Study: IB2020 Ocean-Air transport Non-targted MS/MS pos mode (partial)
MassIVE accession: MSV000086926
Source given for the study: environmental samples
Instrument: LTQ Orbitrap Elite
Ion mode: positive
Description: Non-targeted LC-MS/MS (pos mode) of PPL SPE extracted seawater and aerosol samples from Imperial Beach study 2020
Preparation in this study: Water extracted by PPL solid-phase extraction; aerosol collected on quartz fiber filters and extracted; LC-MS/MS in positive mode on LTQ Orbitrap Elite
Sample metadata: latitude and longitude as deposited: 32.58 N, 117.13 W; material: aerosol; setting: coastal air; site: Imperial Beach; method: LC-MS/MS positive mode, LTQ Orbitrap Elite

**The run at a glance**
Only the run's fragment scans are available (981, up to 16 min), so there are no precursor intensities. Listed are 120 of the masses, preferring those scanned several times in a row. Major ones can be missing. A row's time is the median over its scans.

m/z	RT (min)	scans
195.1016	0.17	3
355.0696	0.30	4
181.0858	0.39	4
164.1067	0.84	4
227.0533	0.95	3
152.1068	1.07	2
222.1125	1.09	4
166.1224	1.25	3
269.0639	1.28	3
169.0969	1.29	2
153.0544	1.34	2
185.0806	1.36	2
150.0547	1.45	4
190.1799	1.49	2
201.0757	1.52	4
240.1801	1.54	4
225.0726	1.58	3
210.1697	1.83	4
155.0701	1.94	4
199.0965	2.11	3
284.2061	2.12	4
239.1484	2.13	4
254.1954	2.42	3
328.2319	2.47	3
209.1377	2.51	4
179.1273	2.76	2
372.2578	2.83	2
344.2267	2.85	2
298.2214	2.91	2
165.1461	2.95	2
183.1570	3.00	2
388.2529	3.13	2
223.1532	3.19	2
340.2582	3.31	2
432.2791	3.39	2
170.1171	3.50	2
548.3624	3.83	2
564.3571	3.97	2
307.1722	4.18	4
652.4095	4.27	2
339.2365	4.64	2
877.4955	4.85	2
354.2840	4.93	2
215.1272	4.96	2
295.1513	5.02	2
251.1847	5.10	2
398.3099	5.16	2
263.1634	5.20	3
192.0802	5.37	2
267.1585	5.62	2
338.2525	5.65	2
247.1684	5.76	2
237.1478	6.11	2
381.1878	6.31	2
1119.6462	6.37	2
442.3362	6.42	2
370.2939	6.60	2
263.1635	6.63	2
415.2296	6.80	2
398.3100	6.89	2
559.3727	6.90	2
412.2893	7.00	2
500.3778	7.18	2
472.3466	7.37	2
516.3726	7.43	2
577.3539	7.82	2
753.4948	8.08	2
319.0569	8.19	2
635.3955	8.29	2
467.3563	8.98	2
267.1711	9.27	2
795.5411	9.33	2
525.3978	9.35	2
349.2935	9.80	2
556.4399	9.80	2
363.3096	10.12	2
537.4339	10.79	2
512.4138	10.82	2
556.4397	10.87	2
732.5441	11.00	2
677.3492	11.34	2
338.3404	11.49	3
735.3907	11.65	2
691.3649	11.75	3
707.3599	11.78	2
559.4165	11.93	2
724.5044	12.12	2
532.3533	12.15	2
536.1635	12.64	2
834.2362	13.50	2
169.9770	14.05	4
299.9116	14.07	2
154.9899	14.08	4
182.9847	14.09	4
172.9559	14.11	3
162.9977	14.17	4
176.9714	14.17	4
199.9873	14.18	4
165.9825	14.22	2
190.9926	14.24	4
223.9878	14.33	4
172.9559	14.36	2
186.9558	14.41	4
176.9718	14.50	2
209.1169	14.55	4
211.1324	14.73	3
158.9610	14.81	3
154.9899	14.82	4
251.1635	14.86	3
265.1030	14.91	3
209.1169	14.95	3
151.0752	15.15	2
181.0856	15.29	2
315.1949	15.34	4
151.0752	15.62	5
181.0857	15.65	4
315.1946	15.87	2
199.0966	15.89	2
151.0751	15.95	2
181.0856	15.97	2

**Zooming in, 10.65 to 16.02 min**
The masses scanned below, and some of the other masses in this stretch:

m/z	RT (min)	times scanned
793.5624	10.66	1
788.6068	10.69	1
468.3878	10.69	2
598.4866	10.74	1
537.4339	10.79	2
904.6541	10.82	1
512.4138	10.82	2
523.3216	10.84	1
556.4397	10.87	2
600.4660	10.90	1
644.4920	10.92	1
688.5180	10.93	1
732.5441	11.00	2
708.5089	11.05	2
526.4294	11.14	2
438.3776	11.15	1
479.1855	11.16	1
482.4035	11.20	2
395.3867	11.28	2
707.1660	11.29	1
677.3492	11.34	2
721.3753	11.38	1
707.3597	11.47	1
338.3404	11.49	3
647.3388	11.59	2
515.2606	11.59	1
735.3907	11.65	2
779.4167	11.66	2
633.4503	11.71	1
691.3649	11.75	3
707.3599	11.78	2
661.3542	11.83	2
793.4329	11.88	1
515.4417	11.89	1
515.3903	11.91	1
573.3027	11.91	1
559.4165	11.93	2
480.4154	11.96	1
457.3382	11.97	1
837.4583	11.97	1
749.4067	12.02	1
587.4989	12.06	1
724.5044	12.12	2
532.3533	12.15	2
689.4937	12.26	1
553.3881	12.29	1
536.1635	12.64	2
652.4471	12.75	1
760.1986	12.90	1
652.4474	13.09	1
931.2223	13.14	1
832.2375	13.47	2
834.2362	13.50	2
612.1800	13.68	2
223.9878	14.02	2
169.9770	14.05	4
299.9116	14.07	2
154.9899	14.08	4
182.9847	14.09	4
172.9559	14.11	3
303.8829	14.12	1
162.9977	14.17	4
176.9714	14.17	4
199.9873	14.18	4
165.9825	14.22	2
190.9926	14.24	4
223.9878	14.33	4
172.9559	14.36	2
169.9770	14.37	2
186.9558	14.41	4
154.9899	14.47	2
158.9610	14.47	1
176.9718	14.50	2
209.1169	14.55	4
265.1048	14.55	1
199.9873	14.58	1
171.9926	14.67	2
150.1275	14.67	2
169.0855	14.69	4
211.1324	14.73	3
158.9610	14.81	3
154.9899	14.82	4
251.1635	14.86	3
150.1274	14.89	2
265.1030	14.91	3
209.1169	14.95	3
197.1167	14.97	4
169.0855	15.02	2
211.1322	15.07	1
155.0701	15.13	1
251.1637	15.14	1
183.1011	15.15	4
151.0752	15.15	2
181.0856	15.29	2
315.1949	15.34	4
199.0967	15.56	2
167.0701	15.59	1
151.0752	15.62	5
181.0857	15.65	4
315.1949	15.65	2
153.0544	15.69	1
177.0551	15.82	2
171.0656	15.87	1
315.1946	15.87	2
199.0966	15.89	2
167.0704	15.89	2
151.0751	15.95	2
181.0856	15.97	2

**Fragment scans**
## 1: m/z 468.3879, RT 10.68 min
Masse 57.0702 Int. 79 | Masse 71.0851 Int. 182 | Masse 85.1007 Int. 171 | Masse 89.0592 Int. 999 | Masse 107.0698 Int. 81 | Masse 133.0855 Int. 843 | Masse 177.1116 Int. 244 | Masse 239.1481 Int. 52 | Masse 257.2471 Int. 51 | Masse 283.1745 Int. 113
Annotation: Tentatively Hexaethylene glycol monododecyl ether, CCCCCCCCCCCCOCCOCCOCCOCCOCCOCCO or a related isomer (C24H50O7, [M+NH4]+). (p = 0.56). Likely class: Organooxygen compounds.
Peak assignments:
  57.0702 C4H9+
  71.0851 C5H11+
  85.1007 C6H13+
  107.0698 C4H11O3+
  239.1481 C10H23O6+
  257.2471 C16H33O2+
  283.1745 C12H27O7+ (C12H27N lost)

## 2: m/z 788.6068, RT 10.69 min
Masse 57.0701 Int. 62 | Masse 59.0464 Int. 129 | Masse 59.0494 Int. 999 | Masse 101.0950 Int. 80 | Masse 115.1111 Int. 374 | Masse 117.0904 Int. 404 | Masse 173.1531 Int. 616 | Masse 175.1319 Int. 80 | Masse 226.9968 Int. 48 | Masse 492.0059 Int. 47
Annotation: C40H86NO13+; most likely C40H82O13 as [M+NH4]+. No structure assigned. (p = 0.80). Likely class: Organooxygen compounds.
Chance of each structure for C40H82O13 [M+NH4]+:
  CCCCOCC(C)OCC(C)OCC(C)OCC(C)OCC(C)OCC(C)OCC(C)OCC(C)OCC(C)OCC(C)OCC(C)OCC(C)O, p=34%
  CCCCOC(C)COC(C)COC(C)COC(C)COC(C)COC(C)COC(C)COC(C)COC(C)COC(C)COC(C)COC(C)CO, p=30%
  something else, p=36%
Peak assignments:
  57.0701 C4H9+
  59.0494 C3H7O+
  101.0950 C6H13O+
  115.1111 C7H15O+
  117.0904 C6H13O2+
  173.1531 C10H21O2+
  175.1319 C9H19O3+

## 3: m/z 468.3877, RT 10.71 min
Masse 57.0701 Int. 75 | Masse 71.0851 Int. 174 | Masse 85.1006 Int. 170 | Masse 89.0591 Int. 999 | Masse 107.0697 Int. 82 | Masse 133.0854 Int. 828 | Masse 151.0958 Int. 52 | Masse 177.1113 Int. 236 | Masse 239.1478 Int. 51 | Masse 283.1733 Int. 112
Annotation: Tentatively Hexaethylene glycol monododecyl ether, CCCCCCCCCCCCOCCOCCOCCOCCOCCOCCO or a related isomer (C24H50O7, [M+NH4]+). (p = 0.57). Likely class: Organooxygen compounds.
Peak assignments:
  57.0701 C4H9+
  71.0851 C5H11+
  85.1006 C6H13+
  107.0697 C4H11O3+
  151.0958 C6H15O4+
  239.1478 C10H23O6+
  283.1733 C12H27O7+ (C12H27N lost)

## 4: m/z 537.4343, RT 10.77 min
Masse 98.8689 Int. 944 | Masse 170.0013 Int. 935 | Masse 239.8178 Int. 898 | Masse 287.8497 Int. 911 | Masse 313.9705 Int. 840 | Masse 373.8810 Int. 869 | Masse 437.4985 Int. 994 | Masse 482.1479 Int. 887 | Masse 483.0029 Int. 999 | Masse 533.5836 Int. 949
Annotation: Ion formula probably C29H61O8+. This scan alone may not settle the call.

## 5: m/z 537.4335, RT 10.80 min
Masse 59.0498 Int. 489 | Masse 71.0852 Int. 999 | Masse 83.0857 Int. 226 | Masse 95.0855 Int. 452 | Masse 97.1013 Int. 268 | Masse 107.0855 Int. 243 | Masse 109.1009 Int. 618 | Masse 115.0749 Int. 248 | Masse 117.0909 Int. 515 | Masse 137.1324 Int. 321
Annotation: C29H61O8+; most likely C29H60O8 as [M+H]+. No structure assigned. (p = 0.78). Likely class: Organooxygen compounds. This scan alone may not settle the call.
Chance of each structure for C29H60O8 [M+H]+:
  CCCCCCCCOCC(C)OCC(C)OCC(C)OCC(C)OCC(C)OCC(C)OCC(C)O (in silico), p=10%
  something else, p=90%
Peak assignments:
  59.0498 C3H7O+
  71.0852 C5H11+
  83.0857 C6H11+
  95.0855 C7H11+
  97.1013 C7H13+
  107.0855 C8H11+
  109.1009 C8H13+
  115.0749 C6H11O2+
  117.0909 C6H13O2+
  137.1324 C10H17+

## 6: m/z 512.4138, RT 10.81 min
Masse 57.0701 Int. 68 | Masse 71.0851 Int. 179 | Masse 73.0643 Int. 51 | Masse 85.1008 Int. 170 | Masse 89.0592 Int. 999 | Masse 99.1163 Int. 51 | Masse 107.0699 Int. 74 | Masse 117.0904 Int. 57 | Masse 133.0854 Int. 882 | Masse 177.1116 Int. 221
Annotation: Tentatively Dodecylheptaglycol, CCCCCCCCCCCCOCCOCCOCCOCCOCCOCCOCCO or a related isomer (C26H54O8, [M+NH4]+). (p = 0.69). Likely class: Organooxygen compounds.
Peak assignments:
  57.0701 C4H9+
  71.0851 C5H11+
  73.0643 C4H9O+
  85.1008 C6H13+
  89.0592 C4H9O2+
  99.1163 C7H15+
  107.0699 C4H11O3+
  117.0904 C6H13O2+
  133.0854 C6H13O3+
  177.1116 C8H17O4+

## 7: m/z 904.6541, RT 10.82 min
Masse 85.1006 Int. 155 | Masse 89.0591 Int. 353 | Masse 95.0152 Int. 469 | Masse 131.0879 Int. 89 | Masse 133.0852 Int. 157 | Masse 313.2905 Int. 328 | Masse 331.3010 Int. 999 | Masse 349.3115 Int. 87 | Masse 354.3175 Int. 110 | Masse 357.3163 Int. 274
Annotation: Fragments with one fitting formula: 133.0852 C6H13O3+, 89.0591 C4H9O2+, 85.1006 C6H13+. No formula scored well. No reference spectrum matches.

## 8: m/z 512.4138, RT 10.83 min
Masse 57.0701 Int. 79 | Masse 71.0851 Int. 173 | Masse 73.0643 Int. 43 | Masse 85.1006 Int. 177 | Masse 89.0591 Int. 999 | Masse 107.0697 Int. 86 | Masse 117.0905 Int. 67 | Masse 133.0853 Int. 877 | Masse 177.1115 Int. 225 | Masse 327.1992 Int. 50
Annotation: Tentatively Dodecylheptaglycol, CCCCCCCCCCCCOCCOCCOCCOCCOCCOCCOCCO or a related isomer (C26H54O8, [M+NH4]+). (p = 0.69). Likely class: Organooxygen compounds.
Peak assignments:
  57.0701 C4H9+
  71.0851 C5H11+
  73.0643 C4H9O+
  85.1006 C6H13+
  89.0591 C4H9O2+
  107.0697 C4H11O3+
  117.0905 C6H13O2+
  133.0853 C6H13O3+
  177.1115 C8H17O4+
  327.1992 C14H31O8+ (C12H27N lost)

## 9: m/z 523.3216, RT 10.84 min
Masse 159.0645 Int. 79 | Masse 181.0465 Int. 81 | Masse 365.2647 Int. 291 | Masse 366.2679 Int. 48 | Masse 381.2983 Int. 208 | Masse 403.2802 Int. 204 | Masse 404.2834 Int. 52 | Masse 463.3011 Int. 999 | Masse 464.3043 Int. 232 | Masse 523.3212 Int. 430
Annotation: Tentatively 2,3-diacetyloxypropyl 12-acetyloxyoctadecanoate, CCCCCCC(CCCCCCCCCCC(=O)OCC(COC(C)=O)OC(C)=O)OC(C)=O or a related isomer (C27H48O8, [M+Na]+). (p = 0.52).
Chance of each structure for C27H48O8 [M+Na]+:
  2,3-diacetyloxypropyl 12-acetyloxyoctadecanoate, CCCCCCC(CCCCCCCCCCC(=O)OCC(COC(C)=O)OC(C)=O)OC(C)=O, p=37%
  1,3-diacetyloxypropan-2-yl 12-acetyloxyoctadecanoate, CCCCCCC(CCCCCCCCCCC(=O)OC(COC(C)=O)COC(C)=O)OC(C)=O, p=7%
  CCCCCCCC(CCCCCCCCCC(=O)OCC(COC(C)=O)OC(C)=O)OC(C)=O, p=6%
  2,3-diacetyloxypropyl 3-acetyloxyoctadecanoate, CCCCCCCCCCCCCCCC(CC(=O)OCC(COC(C)=O)OC(C)=O)OC(C)=O, p=3%
  something else, p=47%
Peak assignments:
  159.0645 C7H11O4+
  181.0465 C7H10NaO4+
  365.2647 C20H38NaO4+ (C7H10O4 lost)
  381.2983 C23H41O4+ (C4H7NaO4 lost)
  403.2802 C23H40NaO4+ (C4H8O4 lost)
  463.3011 C25H44NaO6+ (C2H4O2 lost)
  523.3212 C27H48NaO8+ precursor

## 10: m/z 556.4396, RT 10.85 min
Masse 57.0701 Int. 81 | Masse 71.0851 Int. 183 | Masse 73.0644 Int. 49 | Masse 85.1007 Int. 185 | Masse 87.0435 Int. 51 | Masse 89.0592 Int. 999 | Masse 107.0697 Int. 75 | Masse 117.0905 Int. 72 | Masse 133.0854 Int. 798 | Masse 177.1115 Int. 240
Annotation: Tentatively Octaethylene glycol monododecyl ether, CCCCCCCCCCCCOCCOCCOCCOCCOCCOCCOCCOCCO or a related isomer (C28H58O9, [M+NH4]+). (p = 0.57). Likely class: Organooxygen compounds.
Peak assignments:
  57.0701 C4H9+
  71.0851 C5H11+
  73.0644 C4H9O+
  85.1007 C6H13+
  87.0435 C4H7O2+
  89.0592 C4H9O2+
  107.0697 C4H11O3+
  117.0905 C6H13O2+
  133.0854 C6H13O3+
  177.1115 C8H17O4+

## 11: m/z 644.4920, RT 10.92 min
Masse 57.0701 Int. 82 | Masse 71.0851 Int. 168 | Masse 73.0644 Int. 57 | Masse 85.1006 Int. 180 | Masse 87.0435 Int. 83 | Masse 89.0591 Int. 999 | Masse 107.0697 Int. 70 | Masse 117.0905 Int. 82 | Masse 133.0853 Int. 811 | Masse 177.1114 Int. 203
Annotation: Tentatively CCCCCCCCCCCCOCCOCCOCCOCCOCCOCCOCCOCCOCCOCCO or a related isomer (C32H66O11, [M+NH4]+). (p = 0.53). Likely class: Organooxygen compounds.
Peak assignments:
  57.0701 C4H9+
  71.0851 C5H11+
  73.0644 C4H9O+
  85.1006 C6H13+
  87.0435 C4H7O2+
  89.0591 C4H9O2+
  107.0697 C4H11O3+
  117.0905 C6H13O2+
  133.0853 C6H13O3+
  177.1114 C8H17O4+

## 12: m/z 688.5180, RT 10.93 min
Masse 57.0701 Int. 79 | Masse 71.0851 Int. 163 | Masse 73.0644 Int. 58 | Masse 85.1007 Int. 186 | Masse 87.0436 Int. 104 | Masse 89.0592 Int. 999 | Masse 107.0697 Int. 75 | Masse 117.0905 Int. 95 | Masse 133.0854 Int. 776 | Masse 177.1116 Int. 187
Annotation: Tentatively CCCCCCCCCCCCOCCOCCOCCOCCOCCOCCOCCOCCOCCOCCOCCO or a related isomer (C34H70O12, [M+NH4]+). (p = 0.56). Likely class: Organooxygen compounds.
Peak assignments:
  57.0701 C4H9+
  71.0851 C5H11+
  73.0644 C4H9O+
  85.1007 C6H13+
  87.0436 C4H7O2+
  89.0592 C4H9O2+
  107.0697 C4H11O3+
  117.0905 C6H13O2+
  133.0854 C6H13O3+
  177.1116 C8H17O4+

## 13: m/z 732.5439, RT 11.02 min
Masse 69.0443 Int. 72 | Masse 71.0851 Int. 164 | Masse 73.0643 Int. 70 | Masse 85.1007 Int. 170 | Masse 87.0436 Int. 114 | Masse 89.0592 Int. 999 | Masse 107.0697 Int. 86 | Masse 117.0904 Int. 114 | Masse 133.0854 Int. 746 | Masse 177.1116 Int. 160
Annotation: Tentatively CCCCCCCCCCCCOCCOCCOCCOCCOCCOCCOCCOCCOCCOCCOCCOCCO or a related isomer (C36H74O13, [M+NH4]+). (p = 0.52). Likely class: Organooxygen compounds.
Chance of each structure for C36H74O13 [M+NH4]+:
  CCCCCCCCCCCCOCCOCCOCCOCCOCCOCCOCCOCCOCCOCCOCCOCCO, p=32%
  something else, p=68%
Peak assignments:
  71.0851 C5H11+
  73.0643 C4H9O+
  85.1007 C6H13+
  87.0436 C4H7O2+
  89.0592 C4H9O2+
  107.0697 C4H11O3+
  117.0904 C6H13O2+
  133.0854 C6H13O3+
  177.1116 C8H17O4+

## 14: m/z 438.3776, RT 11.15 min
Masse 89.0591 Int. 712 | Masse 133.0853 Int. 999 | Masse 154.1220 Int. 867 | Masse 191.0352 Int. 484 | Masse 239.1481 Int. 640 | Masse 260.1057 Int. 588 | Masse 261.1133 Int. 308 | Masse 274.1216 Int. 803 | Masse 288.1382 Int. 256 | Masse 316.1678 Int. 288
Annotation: Ion formula probably C23H52NO6+.

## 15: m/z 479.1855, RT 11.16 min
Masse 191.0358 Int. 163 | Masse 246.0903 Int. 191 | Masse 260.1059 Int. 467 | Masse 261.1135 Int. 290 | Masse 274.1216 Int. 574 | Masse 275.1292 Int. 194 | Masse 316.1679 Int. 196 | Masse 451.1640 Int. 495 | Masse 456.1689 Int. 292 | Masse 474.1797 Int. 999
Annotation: No formula scored well. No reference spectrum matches.

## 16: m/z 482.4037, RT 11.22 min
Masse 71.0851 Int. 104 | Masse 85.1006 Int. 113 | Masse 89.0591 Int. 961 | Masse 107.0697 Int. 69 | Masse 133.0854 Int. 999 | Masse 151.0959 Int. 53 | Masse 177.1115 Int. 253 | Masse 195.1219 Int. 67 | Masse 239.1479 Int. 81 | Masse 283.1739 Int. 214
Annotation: C25H56NO7+; most likely C25H52O7 as [M+NH4]+. No structure assigned. (p = 0.88). Likely class: Organooxygen compounds.
Chance of each structure for C25H52O7 [M+NH4]+:
  CCCCCCCCCCCCCOCCOCCOCCOCCOCCOCCO, p=27%
  CCCCCCCCCCCC(C)OCCOCCOCCOCCOCCOCCO (in silico), p=8%
  something else, p=65%
Peak assignments:
  71.0851 C5H11+
  85.1006 C6H13+
  107.0697 C4H11O3+
  151.0959 C6H15O4+
  195.1219 C8H19O5+
  239.1479 C10H23O6+
  283.1739 C12H27O7+ (C13H29N lost)

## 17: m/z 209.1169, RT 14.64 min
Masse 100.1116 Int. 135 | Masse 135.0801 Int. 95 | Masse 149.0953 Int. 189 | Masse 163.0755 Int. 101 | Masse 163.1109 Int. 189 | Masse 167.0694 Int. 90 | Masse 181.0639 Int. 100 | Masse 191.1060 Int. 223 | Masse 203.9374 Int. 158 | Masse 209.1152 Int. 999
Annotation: Ion formula C12H17O3+; adduct and structure open. (p = 0.97).
Peak assignments:
  135.0801 C9H11O+ (C3H6O2 lost)
  149.0953 C10H13O+ (C2H4O2 lost)
  163.0755 C10H11O2+ (C2H6O lost)
  163.1109 C11H15O+ (CH2O2 lost)
  167.0694 C9H11O3+ (C3H6 lost)
  191.1060 C12H15O2+ (H2O lost)
  209.1152 C12H17O3+ precursor

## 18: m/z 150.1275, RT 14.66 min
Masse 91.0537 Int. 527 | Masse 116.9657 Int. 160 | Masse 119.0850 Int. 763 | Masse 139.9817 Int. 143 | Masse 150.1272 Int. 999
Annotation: Ion formula C10H16N+; adduct and structure open. (p = 1.00). Likely class: Benzene and substituted derivatives.
Peak assignments:
  91.0537 C7H7+ (C3H9N lost)
  119.0850 C9H11+ (CH5N lost)
  150.1272 C10H16N+ precursor

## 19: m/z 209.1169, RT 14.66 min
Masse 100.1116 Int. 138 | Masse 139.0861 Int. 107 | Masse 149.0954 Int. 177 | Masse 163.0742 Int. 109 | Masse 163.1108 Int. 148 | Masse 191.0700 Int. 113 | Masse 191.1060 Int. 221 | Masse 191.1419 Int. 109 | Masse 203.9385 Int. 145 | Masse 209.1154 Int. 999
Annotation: Ion formula C12H17O3+; adduct and structure open. (p = 0.96).
Peak assignments:
  149.0954 C10H13O+ (C2H4O2 lost)
  163.0742 C10H11O2+ (C2H6O lost)
  163.1108 C11H15O+ (CH2O2 lost)
  191.1060 C12H15O2+ (H2O lost)
  209.1154 C12H17O3+ precursor

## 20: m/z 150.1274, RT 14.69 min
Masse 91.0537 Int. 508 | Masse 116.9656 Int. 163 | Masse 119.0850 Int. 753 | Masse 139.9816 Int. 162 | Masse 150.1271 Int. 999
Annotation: Ion formula C10H16N+; adduct and structure open. (p = 1.00). Likely class: Benzene and substituted derivatives.
Peak assignments:
  91.0537 C7H7+ (C3H9N lost)
  119.0850 C9H11+ (CH5N lost)
  150.1271 C10H16N+ precursor

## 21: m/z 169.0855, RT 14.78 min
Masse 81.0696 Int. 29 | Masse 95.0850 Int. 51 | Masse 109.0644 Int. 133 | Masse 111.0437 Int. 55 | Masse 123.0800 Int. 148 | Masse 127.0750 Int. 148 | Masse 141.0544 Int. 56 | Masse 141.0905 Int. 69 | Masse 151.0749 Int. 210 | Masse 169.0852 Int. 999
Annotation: Ion formula C9H13O3+; adduct and structure open. (p = 1.00).
Peak assignments:
  81.0696 C6H9+ (C3H4O3 lost)
  95.0850 C7H11+ (C2H2O3 lost)
  109.0644 C7H9O+ (C2H4O2 lost)
  111.0437 C6H7O2+ (C3H6O lost)
  123.0800 C8H11O+ (CH2O2 lost)
  127.0750 C7H11O2+ (C2H2O lost)
  141.0544 C7H9O3+ (C2H4 lost)
  141.0905 C8H13O2+ (CO lost)
  151.0749 C9H11O2+ (H2O lost)
  169.0852 C9H13O3+ precursor

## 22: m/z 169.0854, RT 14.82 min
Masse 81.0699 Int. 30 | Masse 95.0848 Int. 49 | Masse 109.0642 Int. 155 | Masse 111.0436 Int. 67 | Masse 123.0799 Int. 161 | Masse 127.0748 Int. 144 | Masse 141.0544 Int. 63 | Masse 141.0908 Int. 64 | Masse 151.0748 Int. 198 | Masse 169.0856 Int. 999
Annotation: Ion formula C9H13O3+; adduct and structure open. (p = 1.00).
Peak assignments:
  81.0699 C6H9+ (C3H4O3 lost)
  95.0848 C7H11+ (C2H2O3 lost)
  109.0642 C7H9O+ (C2H4O2 lost)
  111.0436 C6H7O2+ (C3H6O lost)
  123.0799 C8H11O+ (CH2O2 lost)
  127.0748 C7H11O2+ (C2H2O lost)
  141.0544 C7H9O3+ (C2H4 lost)
  141.0908 C8H13O2+ (CO lost)
  151.0748 C9H11O2+ (H2O lost)
  169.0856 C9H13O3+ precursor

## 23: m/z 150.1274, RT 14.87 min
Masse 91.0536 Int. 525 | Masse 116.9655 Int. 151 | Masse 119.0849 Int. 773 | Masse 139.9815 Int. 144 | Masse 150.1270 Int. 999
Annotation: Ion formula C10H16N+; adduct and structure open. (p = 1.00). Likely class: Benzene and substituted derivatives.
Peak assignments:
  91.0536 C7H7+ (C3H9N lost)
  119.0849 C9H11+ (CH5N lost)
  150.1270 C10H16N+ precursor

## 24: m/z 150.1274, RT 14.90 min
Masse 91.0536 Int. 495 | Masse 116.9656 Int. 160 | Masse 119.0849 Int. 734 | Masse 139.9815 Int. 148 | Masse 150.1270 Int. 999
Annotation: Ion formula C10H16N+; adduct and structure open. (p = 1.00). Likely class: Benzene and substituted derivatives.
Peak assignments:
  91.0536 C7H7+ (C3H9N lost)
  119.0849 C9H11+ (CH5N lost)
  150.1270 C10H16N+ precursor

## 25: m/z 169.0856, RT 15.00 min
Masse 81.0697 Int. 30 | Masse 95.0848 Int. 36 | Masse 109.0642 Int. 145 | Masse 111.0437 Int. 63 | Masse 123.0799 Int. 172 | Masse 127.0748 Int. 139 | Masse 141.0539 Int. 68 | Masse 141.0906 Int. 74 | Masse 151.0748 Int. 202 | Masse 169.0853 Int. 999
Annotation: C9H13O3+; most likely C9H12O3 as [M+H]+. No structure assigned. (p = 0.83).
Chance of each structure for C9H12O3 [M+H]+:
  3-methyl-2-(3-oxobutyl)-2H-furan-5-one, CC(=O)CCC1OC(=O)C=C1C, p=11%
  3,5-dimethyl-5-(2-oxopropyl)furan-2-one, CC(=O)CC1(C)C=C(C)C(=O)O1, p=4%
  8-oxaspiro[4.5]decane-7,9-dione, O=C1CC2(CCCC2)CC(=O)O1, p=3%
  something else, p=82%
Peak assignments:
  81.0697 C6H9+ (C3H4O3 lost)
  95.0848 C7H11+ (C2H2O3 lost)
  109.0642 C7H9O+ (C2H4O2 lost)
  111.0437 C6H7O2+ (C3H6O lost)
  123.0799 C8H11O+ (CH2O2 lost)
  127.0748 C7H11O2+ (C2H2O lost)
  141.0539 C7H9O3+ (C2H4 lost)
  141.0906 C8H13O2+ (CO lost)
  151.0748 C9H11O2+ (H2O lost)
  169.0853 C9H13O3+ precursor

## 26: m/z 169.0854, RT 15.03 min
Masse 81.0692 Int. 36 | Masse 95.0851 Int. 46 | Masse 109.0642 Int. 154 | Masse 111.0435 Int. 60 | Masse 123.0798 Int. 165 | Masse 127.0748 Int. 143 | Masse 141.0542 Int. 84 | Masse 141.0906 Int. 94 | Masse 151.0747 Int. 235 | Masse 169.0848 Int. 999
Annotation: Ion formula C9H13O3+; adduct and structure open. (p = 1.00).
Peak assignments:
  81.0692 C6H9+ (C3H4O3 lost)
  95.0851 C7H11+ (C2H2O3 lost)
  109.0642 C7H9O+ (C2H4O2 lost)
  111.0435 C6H7O2+ (C3H6O lost)
  123.0798 C8H11O+ (CH2O2 lost)
  127.0748 C7H11O2+ (C2H2O lost)
  141.0542 C7H9O3+ (C2H4 lost)
  141.0906 C8H13O2+ (CO lost)
  151.0747 C9H11O2+ (H2O lost)
  169.0848 C9H13O3+ precursor

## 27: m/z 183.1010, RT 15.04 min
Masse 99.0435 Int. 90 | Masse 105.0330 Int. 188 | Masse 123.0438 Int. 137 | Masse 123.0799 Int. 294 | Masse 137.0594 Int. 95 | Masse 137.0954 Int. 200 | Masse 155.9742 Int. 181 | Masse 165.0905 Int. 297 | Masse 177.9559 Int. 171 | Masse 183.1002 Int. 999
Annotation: C10H15O3+; most likely C10H14O3 as [M+H]+. No structure assigned. (p = 0.78).
Peak assignments:
  99.0435 C5H7O2+ (C5H8O lost)
  105.0330 C7H5O+
  123.0438 C7H7O2+ (C3H8O lost)
  123.0799 C8H11O+ (C2H4O2 lost)
  137.0594 C8H9O2+ (C2H6O lost)
  137.0954 C9H13O+ (CH2O2 lost)
  165.0905 C10H13O2+ (H2O lost)
  183.1002 C10H15O3+ precursor

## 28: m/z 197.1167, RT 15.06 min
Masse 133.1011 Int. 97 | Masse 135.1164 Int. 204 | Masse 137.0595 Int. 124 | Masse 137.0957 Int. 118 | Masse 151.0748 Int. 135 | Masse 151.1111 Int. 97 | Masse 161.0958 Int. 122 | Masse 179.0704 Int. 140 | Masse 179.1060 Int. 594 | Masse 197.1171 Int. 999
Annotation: Tentative: Loliolide (C11H16O3, [M+H]+), CC1(C)CC(O)CC2(C)OC(=O)C=C12, or a close isomer. Belongs to Organoheterocyclic compounds / Benzofurans.
Peak assignments:
  133.1011 C10H13+ (CH2O2 + H2O lost)
  135.1164 C10H15+ (CH2O3 lost)
  137.0595 C8H9O2+ (C3H8O lost)
  137.0957 C9H13O+ (C2H4O2 lost)
  151.0748 C9H11O2+ (C2H6O lost)
  151.1111 C10H15O+ (CH2O2 lost)
  161.0958 C11H13O+ (2 H2O lost)
  179.1060 C11H15O2+ (H2O lost)
  197.1171 C11H17O3+ precursor

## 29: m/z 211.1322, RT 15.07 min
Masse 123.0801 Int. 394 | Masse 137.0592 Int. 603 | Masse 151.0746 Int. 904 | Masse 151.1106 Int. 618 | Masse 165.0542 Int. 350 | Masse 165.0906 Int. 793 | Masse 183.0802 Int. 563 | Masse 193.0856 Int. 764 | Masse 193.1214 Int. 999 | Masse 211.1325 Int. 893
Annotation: The ion is best explained as C12H19O3+.
Peak assignments:
  123.0801 C8H11O+ (C4H8O2 lost)
  137.0592 C8H9O2+ (C4H10O lost)
  151.0746 C9H11O2+ (C3H8O lost)
  151.1106 C10H15O+ (C2H4O2 lost)
  165.0906 C10H13O2+ (C2H6O lost)
  193.1214 C12H17O2+ (H2O lost)
  211.1325 C12H19O3+ precursor

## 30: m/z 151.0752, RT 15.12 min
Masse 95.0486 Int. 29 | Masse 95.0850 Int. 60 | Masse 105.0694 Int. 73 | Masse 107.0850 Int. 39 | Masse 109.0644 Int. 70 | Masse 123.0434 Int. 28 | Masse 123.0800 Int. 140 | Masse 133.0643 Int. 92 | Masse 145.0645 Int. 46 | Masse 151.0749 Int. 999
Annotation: Ion formula C9H11O2+; adduct and structure open. (p = 1.00).
Peak assignments:
  95.0486 C6H7O+ (C3H4O lost)
  95.0850 C7H11+ (C2O2 lost)
  105.0694 C8H9+ (CH2O2 lost)
  107.0850 C8H11+ (CO2 lost)
  109.0644 C7H9O+ (C2H2O lost)
  123.0434 C7H7O2+ (C2H4 lost)
  123.0800 C8H11O+ (CO lost)
  133.0643 C9H9O+ (H2O lost)
  151.0749 C9H11O2+ precursor

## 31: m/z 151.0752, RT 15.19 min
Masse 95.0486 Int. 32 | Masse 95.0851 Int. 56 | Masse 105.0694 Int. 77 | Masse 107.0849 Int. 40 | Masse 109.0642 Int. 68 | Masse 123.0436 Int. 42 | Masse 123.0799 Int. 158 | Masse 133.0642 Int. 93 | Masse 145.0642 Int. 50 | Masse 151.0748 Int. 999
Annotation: Ion formula C9H11O2+; adduct and structure open. (p = 1.00).
Peak assignments:
  95.0486 C6H7O+ (C3H4O lost)
  95.0851 C7H11+ (C2O2 lost)
  105.0694 C8H9+ (CH2O2 lost)
  107.0849 C8H11+ (CO2 lost)
  109.0642 C7H9O+ (C2H2O lost)
  123.0436 C7H7O2+ (C2H4 lost)
  123.0799 C8H11O+ (CO lost)
  133.0642 C9H9O+ (H2O lost)
  151.0748 C9H11O2+ precursor

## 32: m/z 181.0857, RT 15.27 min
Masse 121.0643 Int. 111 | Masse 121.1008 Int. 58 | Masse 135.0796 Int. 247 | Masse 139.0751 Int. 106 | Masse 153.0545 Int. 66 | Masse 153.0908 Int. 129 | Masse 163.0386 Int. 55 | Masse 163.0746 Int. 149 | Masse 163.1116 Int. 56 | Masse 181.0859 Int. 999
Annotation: C10H13O3+; most likely C10H12O3 as [M+H]+. No structure assigned. (p = 0.83).
Peak assignments:
  121.0643 C8H9O+ (C2H4O2 lost)
  135.0796 C9H11O+ (CH2O2 lost)
  139.0751 C8H11O2+ (C2H2O lost)
  153.0545 C8H9O3+ (C2H4 lost)
  153.0908 C9H13O2+ (CO lost)
  163.0746 C10H11O2+ (H2O lost)
  181.0859 C10H13O3+ precursor

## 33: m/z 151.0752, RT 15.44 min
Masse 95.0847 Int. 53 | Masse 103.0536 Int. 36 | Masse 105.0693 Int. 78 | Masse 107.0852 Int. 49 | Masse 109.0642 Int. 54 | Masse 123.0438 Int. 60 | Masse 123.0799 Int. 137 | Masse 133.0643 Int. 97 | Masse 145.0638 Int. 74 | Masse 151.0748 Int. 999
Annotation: Ion formula C9H11O2+; adduct and structure open. (p = 1.00).
Peak assignments:
  95.0847 C7H11+ (C2O2 lost)
  103.0536 C8H7+ (CH4O2 lost)
  105.0693 C8H9+ (CH2O2 lost)
  107.0852 C8H11+ (CO2 lost)
  109.0642 C7H9O+ (C2H2O lost)
  123.0438 C7H7O2+ (C2H4 lost)
  123.0799 C8H11O+ (CO lost)
  133.0643 C9H9O+ (H2O lost)
  151.0748 C9H11O2+ precursor

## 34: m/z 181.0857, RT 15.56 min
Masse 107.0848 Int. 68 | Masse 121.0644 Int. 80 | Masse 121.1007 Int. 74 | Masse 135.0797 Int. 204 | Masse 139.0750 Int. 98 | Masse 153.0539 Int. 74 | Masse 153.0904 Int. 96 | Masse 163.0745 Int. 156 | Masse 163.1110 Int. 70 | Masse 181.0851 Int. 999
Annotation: C10H13O3+; most likely C10H12O3 as [M+H]+. No structure assigned. (p = 0.84).
Peak assignments:
  107.0848 C8H11+ (C2H2O3 lost)
  121.0644 C8H9O+ (C2H4O2 lost)
  135.0797 C9H11O+ (CH2O2 lost)
  139.0750 C8H11O2+ (C2H2O lost)
  153.0539 C8H9O3+ (C2H4 lost)
  153.0904 C9H13O2+ (CO lost)
  163.0745 C10H11O2+ (H2O lost)
  181.0851 C10H13O3+ precursor

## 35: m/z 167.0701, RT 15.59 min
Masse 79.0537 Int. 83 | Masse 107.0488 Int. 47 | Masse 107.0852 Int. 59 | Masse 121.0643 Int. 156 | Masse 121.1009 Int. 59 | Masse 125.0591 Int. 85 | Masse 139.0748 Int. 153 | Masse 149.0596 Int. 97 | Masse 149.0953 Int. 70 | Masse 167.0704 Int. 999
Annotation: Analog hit: 3,4-dihydroxyphenylglycol | OCC(O)c1ccc(O)c(O)c1 | [M+H-H2O]+ | delta +14.0157 | +CH2. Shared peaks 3, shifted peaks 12. That gives C9H11O3+. Treat the relationship as a lead only.
Peak assignments:
  79.0537 C6H7+ (C3H4O3 lost)
  107.0488 C7H7O+ (C2H4O2 lost)
  121.0643 C8H9O+ (CH2O2 lost)
  125.0591 C7H9O2+ (C2H2O lost)
  139.0748 C8H11O2+ (CO lost)
  149.0596 C9H9O2+ (H2O lost)
  167.0704 C9H11O3+ precursor

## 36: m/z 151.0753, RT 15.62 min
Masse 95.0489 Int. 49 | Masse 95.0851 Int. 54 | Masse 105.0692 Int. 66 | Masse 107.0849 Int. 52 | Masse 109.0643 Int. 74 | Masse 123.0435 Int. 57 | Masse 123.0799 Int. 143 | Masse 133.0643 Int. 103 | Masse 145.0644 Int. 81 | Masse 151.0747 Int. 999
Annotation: Ion formula C9H11O2+; adduct and structure open. (p = 1.00).
Peak assignments:
  95.0489 C6H7O+ (C3H4O lost)
  95.0851 C7H11+ (C2O2 lost)
  105.0692 C8H9+ (CH2O2 lost)
  107.0849 C8H11+ (CO2 lost)
  109.0643 C7H9O+ (C2H2O lost)
  123.0435 C7H7O2+ (C2H4 lost)
  123.0799 C8H11O+ (CO lost)
  133.0643 C9H9O+ (H2O lost)
  151.0747 C9H11O2+ precursor

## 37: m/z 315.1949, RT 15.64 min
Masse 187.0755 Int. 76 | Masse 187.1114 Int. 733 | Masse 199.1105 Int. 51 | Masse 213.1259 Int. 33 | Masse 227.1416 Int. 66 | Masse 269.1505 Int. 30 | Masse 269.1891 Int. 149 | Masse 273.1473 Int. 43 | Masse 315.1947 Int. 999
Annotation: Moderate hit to 1,4a-dimethyl-9-oxo-7-propan-2-yl-3,4,10,10a-tetrahydro-2H-phenanthrene-1-carboxylic acid, OC(=O)C1(C)CCCC2(C)c3ccc(C(C)C)cc3C(=O)CC12; C20H26O3 as [M+H]+. The formula is firmer than the structure. Class: Lipids and lipid-like molecules > Prenol lipids.
Peak assignments:
  187.1114 C13H15O+ (C7H12O2 lost)
  199.1105 C14H15O+ (C6H12O2 lost)
  213.1259 C15H17O+ (C5H10O2 lost)
  227.1416 C16H19O+ (C4H8O2 lost)
  269.1891 C19H25O+ (CH2O2 lost)
  273.1473 C17H21O3+ (C3H6 lost)
  315.1947 C20H27O3+ precursor

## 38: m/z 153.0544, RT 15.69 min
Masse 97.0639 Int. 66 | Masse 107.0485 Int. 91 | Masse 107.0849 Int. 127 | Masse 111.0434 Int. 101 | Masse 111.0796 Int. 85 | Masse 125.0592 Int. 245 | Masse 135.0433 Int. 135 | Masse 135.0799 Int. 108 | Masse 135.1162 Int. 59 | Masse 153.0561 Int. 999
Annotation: Neutral losses: H2O to 135.0433, CO to 125.0592, C2H2O to 111.0434, CH2O2 to 107.0485. Fragments with one fitting formula: 125.0592 C7H9O2+, 111.0434 C6H7O2+, 107.0485 C7H7O+. No formula scored well. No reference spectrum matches.

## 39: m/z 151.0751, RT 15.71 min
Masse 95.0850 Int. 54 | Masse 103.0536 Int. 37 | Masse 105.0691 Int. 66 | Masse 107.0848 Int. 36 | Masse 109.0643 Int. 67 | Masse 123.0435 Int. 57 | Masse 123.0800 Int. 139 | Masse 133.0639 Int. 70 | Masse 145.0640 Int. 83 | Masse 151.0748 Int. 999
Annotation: Ion formula C9H11O2+; adduct and structure open. (p = 1.00).
Peak assignments:
  95.0850 C7H11+ (C2O2 lost)
  103.0536 C8H7+ (CH4O2 lost)
  105.0691 C8H9+ (CH2O2 lost)
  107.0848 C8H11+ (CO2 lost)
  109.0643 C7H9O+ (C2H2O lost)
  123.0435 C7H7O2+ (C2H4 lost)
  123.0800 C8H11O+ (CO lost)
  133.0639 C9H9O+ (H2O lost)
  151.0748 C9H11O2+ precursor

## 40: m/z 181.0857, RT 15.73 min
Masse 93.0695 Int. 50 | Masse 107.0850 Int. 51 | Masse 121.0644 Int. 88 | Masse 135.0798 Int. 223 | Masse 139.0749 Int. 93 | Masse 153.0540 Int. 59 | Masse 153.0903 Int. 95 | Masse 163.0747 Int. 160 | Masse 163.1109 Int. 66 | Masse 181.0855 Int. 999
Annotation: C10H13O3+; most likely C10H12O3 as [M+H]+. No structure assigned. (p = 0.83).
Peak assignments:
  93.0695 C7H9+ (C3H4O3 lost)
  107.0850 C8H11+ (C2H2O3 lost)
  121.0644 C8H9O+ (C2H4O2 lost)
  135.0798 C9H11O+ (CH2O2 lost)
  139.0749 C8H11O2+ (C2H2O lost)
  153.0540 C8H9O3+ (C2H4 lost)
  153.0903 C9H13O2+ (CO lost)
  163.0747 C10H11O2+ (H2O lost)
  181.0855 C10H13O3+ precursor

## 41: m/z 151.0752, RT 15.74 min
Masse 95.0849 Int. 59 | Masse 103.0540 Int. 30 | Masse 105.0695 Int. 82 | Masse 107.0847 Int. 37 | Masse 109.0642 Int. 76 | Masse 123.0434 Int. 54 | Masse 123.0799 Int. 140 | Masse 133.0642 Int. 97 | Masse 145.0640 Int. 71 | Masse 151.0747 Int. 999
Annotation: Ion formula C9H11O2+; adduct and structure open. (p = 1.00).
Peak assignments:
  95.0849 C7H11+ (C2O2 lost)
  103.0540 C8H7+ (CH4O2 lost)
  105.0695 C8H9+ (CH2O2 lost)
  107.0847 C8H11+ (CO2 lost)
  109.0642 C7H9O+ (C2H2O lost)
  123.0434 C7H7O2+ (C2H4 lost)
  123.0799 C8H11O+ (CO lost)
  133.0642 C9H9O+ (H2O lost)
  151.0747 C9H11O2+ precursor

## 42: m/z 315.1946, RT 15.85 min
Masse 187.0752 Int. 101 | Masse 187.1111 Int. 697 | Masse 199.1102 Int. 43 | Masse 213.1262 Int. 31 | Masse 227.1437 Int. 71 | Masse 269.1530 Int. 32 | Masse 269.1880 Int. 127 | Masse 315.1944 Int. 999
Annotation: 1,4a-dimethyl-9-oxo-7-propan-2-yl-3,4,10,10a-tetrahydro-2H-phenanthrene-1-carboxylic acid, C20H26O3, [M+H]+, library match (level 2). SMILES CC(C)c1ccc2c(c1)C(=O)CC1C(C)(C(=O)O)CCCC21C. (Prenol lipids).
Peak assignments:
  187.1111 C13H15O+ (C7H12O2 lost)
  199.1102 C14H15O+ (C6H12O2 lost)
  213.1262 C15H17O+ (C5H10O2 lost)
  269.1880 C19H25O+ (CH2O2 lost)
  315.1944 C20H27O3+ precursor

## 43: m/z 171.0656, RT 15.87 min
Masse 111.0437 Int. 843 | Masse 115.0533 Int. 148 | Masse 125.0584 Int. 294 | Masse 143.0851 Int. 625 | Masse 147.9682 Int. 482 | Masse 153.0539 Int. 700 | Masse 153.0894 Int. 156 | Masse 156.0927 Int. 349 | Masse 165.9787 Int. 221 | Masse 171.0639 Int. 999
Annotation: Neutral losses: H2O to 153.0539, C2H4O2 to 111.0437. Fragments with one fitting formula: 153.0539 C8H9O3+, 111.0437 C6H7O2+. No formula scored well. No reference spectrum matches.

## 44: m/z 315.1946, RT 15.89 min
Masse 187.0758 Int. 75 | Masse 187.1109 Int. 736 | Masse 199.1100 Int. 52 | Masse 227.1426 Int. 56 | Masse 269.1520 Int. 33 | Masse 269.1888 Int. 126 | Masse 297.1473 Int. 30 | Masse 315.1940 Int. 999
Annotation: Putatively 1,4a-dimethyl-9-oxo-7-propan-2-yl-3,4,10,10a-tetrahydro-2H-phenanthrene-1-carboxylic acid (C20H26O3, [M+H]+): CC(C)c1ccc2c(c1)C(=O)CC1C(C)(C(=O)O)CCCC21C. Compound class: Lipids and lipid-like molecules > Prenol lipids.
Peak assignments:
  187.1109 C13H15O+ (C7H12O2 lost)
  199.1100 C14H15O+ (C6H12O2 lost)
  227.1426 C16H19O+ (C4H8O2 lost)
  269.1888 C19H25O+ (CH2O2 lost)
  315.1940 C20H27O3+ precursor

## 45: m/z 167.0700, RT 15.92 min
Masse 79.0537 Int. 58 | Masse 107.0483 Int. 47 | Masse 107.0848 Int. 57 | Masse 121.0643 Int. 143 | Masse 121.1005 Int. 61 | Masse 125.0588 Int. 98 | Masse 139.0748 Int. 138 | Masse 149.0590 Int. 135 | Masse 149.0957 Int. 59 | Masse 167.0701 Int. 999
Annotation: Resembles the [M+H-H2O]+ spectrum of 3,4-dihydroxyphenylglycol (OCC(O)c1ccc(O)c(O)c1, m/z 153.0546); the precursor differs by +CH2. (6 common, 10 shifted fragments) Ion formula C9H11O3+. The link is tentative.
Peak assignments:
  79.0537 C6H7+ (C3H4O3 lost)
  107.0483 C7H7O+ (C2H4O2 lost)
  121.0643 C8H9O+ (CH2O2 lost)
  125.0588 C7H9O2+ (C2H2O lost)
  139.0748 C8H11O2+ (CO lost)
  149.0590 C9H9O2+ (H2O lost)
  167.0701 C9H11O3+ precursor

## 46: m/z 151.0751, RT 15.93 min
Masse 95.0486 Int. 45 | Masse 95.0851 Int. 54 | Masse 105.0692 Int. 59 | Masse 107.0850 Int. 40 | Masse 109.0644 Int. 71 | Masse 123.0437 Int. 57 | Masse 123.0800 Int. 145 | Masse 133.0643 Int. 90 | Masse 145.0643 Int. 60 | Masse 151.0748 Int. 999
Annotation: Ion formula C9H11O2+; adduct and structure open. (p = 1.00).
Peak assignments:
  95.0486 C6H7O+ (C3H4O lost)
  95.0851 C7H11+ (C2O2 lost)
  105.0692 C8H9+ (CH2O2 lost)
  107.0850 C8H11+ (CO2 lost)
  109.0644 C7H9O+ (C2H2O lost)
  123.0437 C7H7O2+ (C2H4 lost)
  123.0800 C8H11O+ (CO lost)
  133.0643 C9H9O+ (H2O lost)
  151.0748 C9H11O2+ precursor

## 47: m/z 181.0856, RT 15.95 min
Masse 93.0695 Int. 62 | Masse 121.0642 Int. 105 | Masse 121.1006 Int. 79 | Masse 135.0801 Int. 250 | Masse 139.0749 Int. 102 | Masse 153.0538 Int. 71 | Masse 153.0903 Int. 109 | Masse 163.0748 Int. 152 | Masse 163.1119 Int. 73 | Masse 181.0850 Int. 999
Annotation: Ion formula C10H13O3+; adduct and structure open. (p = 1.00).
Peak assignments:
  93.0695 C7H9+ (C3H4O3 lost)
  121.0642 C8H9O+ (C2H4O2 lost)
  135.0801 C9H11O+ (CH2O2 lost)
  139.0749 C8H11O2+ (C2H2O lost)
  153.0538 C8H9O3+ (C2H4 lost)
  153.0903 C9H13O2+ (CO lost)
  163.0748 C10H11O2+ (H2O lost)
  181.0850 C10H13O3+ precursor

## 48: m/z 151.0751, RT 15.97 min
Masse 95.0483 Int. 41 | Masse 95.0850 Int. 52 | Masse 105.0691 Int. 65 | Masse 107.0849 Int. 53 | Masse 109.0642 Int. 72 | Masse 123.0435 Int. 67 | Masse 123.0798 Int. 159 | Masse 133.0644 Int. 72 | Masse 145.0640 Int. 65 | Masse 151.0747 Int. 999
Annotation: Ion formula C9H11O2+; adduct and structure open. (p = 1.00).
Peak assignments:
  95.0483 C6H7O+ (C3H4O lost)
  95.0850 C7H11+ (C2O2 lost)
  105.0691 C8H9+ (CH2O2 lost)
  107.0849 C8H11+ (CO2 lost)
  109.0642 C7H9O+ (C2H2O lost)
  123.0435 C7H7O2+ (C2H4 lost)
  123.0798 C8H11O+ (CO lost)
  133.0644 C9H9O+ (H2O lost)
  151.0747 C9H11O2+ precursor

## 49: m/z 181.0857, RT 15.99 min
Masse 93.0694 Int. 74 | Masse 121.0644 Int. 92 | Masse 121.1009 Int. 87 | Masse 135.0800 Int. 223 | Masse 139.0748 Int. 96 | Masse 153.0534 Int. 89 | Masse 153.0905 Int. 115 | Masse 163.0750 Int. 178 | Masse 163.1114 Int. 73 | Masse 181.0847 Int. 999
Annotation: Ion formula C10H13O3+; adduct and structure open. (p = 1.00).
Peak assignments:
  93.0694 C7H9+ (C3H4O3 lost)
  121.0644 C8H9O+ (C2H4O2 lost)
  135.0800 C9H11O+ (CH2O2 lost)
  139.0748 C8H11O2+ (C2H2O lost)
  153.0534 C8H9O3+ (C2H4 lost)
  153.0905 C9H13O2+ (CO lost)
  163.0750 C10H11O2+ (H2O lost)
  181.0847 C10H13O3+ precursor

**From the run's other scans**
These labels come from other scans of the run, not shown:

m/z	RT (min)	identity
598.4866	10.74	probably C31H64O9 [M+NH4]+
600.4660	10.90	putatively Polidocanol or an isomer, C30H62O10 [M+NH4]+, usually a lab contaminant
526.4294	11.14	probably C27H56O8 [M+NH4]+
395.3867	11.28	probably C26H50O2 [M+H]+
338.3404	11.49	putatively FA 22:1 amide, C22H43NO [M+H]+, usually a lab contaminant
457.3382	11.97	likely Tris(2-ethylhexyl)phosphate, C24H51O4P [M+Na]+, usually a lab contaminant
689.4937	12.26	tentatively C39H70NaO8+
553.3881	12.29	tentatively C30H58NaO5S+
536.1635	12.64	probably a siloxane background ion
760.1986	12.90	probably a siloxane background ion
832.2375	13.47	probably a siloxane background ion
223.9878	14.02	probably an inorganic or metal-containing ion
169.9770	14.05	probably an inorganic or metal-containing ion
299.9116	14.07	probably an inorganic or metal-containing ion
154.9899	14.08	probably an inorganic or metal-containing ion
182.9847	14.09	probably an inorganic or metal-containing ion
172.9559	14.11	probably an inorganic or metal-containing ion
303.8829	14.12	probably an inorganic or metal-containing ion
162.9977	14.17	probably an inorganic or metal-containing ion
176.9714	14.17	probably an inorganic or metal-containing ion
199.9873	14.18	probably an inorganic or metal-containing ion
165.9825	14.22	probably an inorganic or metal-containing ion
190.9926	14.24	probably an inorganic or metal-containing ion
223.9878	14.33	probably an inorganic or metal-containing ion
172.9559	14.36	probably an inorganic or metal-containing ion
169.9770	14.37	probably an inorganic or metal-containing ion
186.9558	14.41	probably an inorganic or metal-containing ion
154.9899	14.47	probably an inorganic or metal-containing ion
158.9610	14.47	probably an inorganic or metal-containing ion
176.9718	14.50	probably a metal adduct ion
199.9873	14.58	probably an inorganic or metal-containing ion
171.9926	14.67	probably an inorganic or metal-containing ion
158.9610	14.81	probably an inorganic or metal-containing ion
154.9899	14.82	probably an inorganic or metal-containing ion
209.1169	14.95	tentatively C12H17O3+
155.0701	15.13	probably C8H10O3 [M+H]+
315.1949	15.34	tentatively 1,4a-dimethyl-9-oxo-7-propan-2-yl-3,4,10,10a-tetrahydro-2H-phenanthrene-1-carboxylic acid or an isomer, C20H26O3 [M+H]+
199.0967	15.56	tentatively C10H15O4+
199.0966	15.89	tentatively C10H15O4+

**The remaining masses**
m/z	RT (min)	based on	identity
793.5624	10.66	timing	probably [M+Na]+ of the molecule that gives 788.6068 (C40H82O13)
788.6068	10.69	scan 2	probably C40H82O13 [M+NH4]+
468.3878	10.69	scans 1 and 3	tentatively Hexaethylene glycol monododecyl ether or an isomer, C24H50O7 [M+NH4]+, usually a lab contaminant
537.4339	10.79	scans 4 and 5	probably C29H60O8 [M+H]+
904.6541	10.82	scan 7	unknown
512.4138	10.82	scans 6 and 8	tentatively Dodecylheptaglycol or an isomer, C26H54O8 [M+NH4]+, usually a lab contaminant
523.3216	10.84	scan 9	tentatively 2,3-diacetyloxypropyl 12-acetyloxyoctadecanoate or an isomer, C27H48O8 [M+Na]+
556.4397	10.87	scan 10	tentatively Octaethylene glycol monododecyl ether or an isomer, C28H58O9 [M+NH4]+, usually a lab contaminant
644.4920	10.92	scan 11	tentatively CCCCCCCCCCCCOCCOCCOCCOCCOCCOCCOCCOCCOCCOCCO or an isomer, C32H66O11 [M+NH4]+, usually a lab contaminant
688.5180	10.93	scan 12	tentatively CCCCCCCCCCCCOCCOCCOCCOCCOCCOCCOCCOCCOCCOCCOCCO or an isomer, C34H70O12 [M+NH4]+, usually a lab contaminant
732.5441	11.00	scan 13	tentatively CCCCCCCCCCCCOCCOCCOCCOCCOCCOCCOCCOCCOCCOCCOCCOCCO or an isomer, C36H74O13 [M+NH4]+, usually a lab contaminant
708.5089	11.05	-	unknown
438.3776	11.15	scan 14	tentatively C23H52NO6+
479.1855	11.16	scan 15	unknown
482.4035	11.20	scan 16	probably C25H52O7 [M+NH4]+
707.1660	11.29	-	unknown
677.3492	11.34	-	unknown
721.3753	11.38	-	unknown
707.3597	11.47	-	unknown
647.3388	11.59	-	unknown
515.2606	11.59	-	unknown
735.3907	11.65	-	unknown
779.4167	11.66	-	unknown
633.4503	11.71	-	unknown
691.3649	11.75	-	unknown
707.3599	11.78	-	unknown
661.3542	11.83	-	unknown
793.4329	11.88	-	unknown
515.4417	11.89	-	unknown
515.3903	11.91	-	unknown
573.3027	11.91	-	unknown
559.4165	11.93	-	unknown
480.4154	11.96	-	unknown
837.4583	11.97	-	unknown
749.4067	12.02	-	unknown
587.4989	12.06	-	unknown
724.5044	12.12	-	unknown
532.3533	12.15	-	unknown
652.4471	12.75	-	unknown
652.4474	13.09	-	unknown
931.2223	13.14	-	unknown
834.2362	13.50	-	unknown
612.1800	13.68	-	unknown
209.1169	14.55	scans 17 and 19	C12H17O3+
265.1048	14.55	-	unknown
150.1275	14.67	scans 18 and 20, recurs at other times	C10H16N+ (perhaps background, or a peak's tail)
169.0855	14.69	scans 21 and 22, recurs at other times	C9H13O3+ (perhaps background, or a peak's tail)
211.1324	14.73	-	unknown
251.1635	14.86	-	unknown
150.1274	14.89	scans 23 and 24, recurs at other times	C10H16N+ (perhaps background, or a peak's tail)
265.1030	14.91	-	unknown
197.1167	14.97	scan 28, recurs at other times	tentatively Loliolide or an isomer, C11H16O3 [M+H]+ (perhaps background, or a peak's tail)
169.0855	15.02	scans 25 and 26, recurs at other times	probably C9H12O3 [M+H]+ (perhaps background, or a peak's tail)
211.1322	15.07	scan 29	C12H19O3+
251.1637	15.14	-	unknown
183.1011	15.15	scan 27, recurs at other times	probably C10H14O3 [M+H]+ (perhaps background, or a peak's tail)
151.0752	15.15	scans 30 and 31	C9H11O2+
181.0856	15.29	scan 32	probably C10H12O3 [M+H]+
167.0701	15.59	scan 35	C9H11O3+
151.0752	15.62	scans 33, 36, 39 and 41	C9H11O2+
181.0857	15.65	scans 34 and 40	probably C10H12O3 [M+H]+
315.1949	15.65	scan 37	tentatively 1,4a-dimethyl-9-oxo-7-propan-2-yl-3,4,10,10a-tetrahydro-2H-phenanthrene-1-carboxylic acid or an isomer, C20H26O3 [M+H]+
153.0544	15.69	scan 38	unknown
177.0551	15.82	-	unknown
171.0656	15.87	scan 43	unknown
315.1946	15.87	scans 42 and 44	putatively 1,4a-dimethyl-9-oxo-7-propan-2-yl-3,4,10,10a-tetrahydro-2H-phenanthrene-1-carboxylic acid, C20H26O3 [M+H]+
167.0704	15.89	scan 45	C9H11O3+
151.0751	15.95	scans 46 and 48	C9H11O2+
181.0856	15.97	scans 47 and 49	C10H13O3+

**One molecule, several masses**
- At 10.69 min, 2 masses probably come from one molecule, C40H82O13: 788.6068 [M+NH4]+ and 793.5624 [M+Na]+.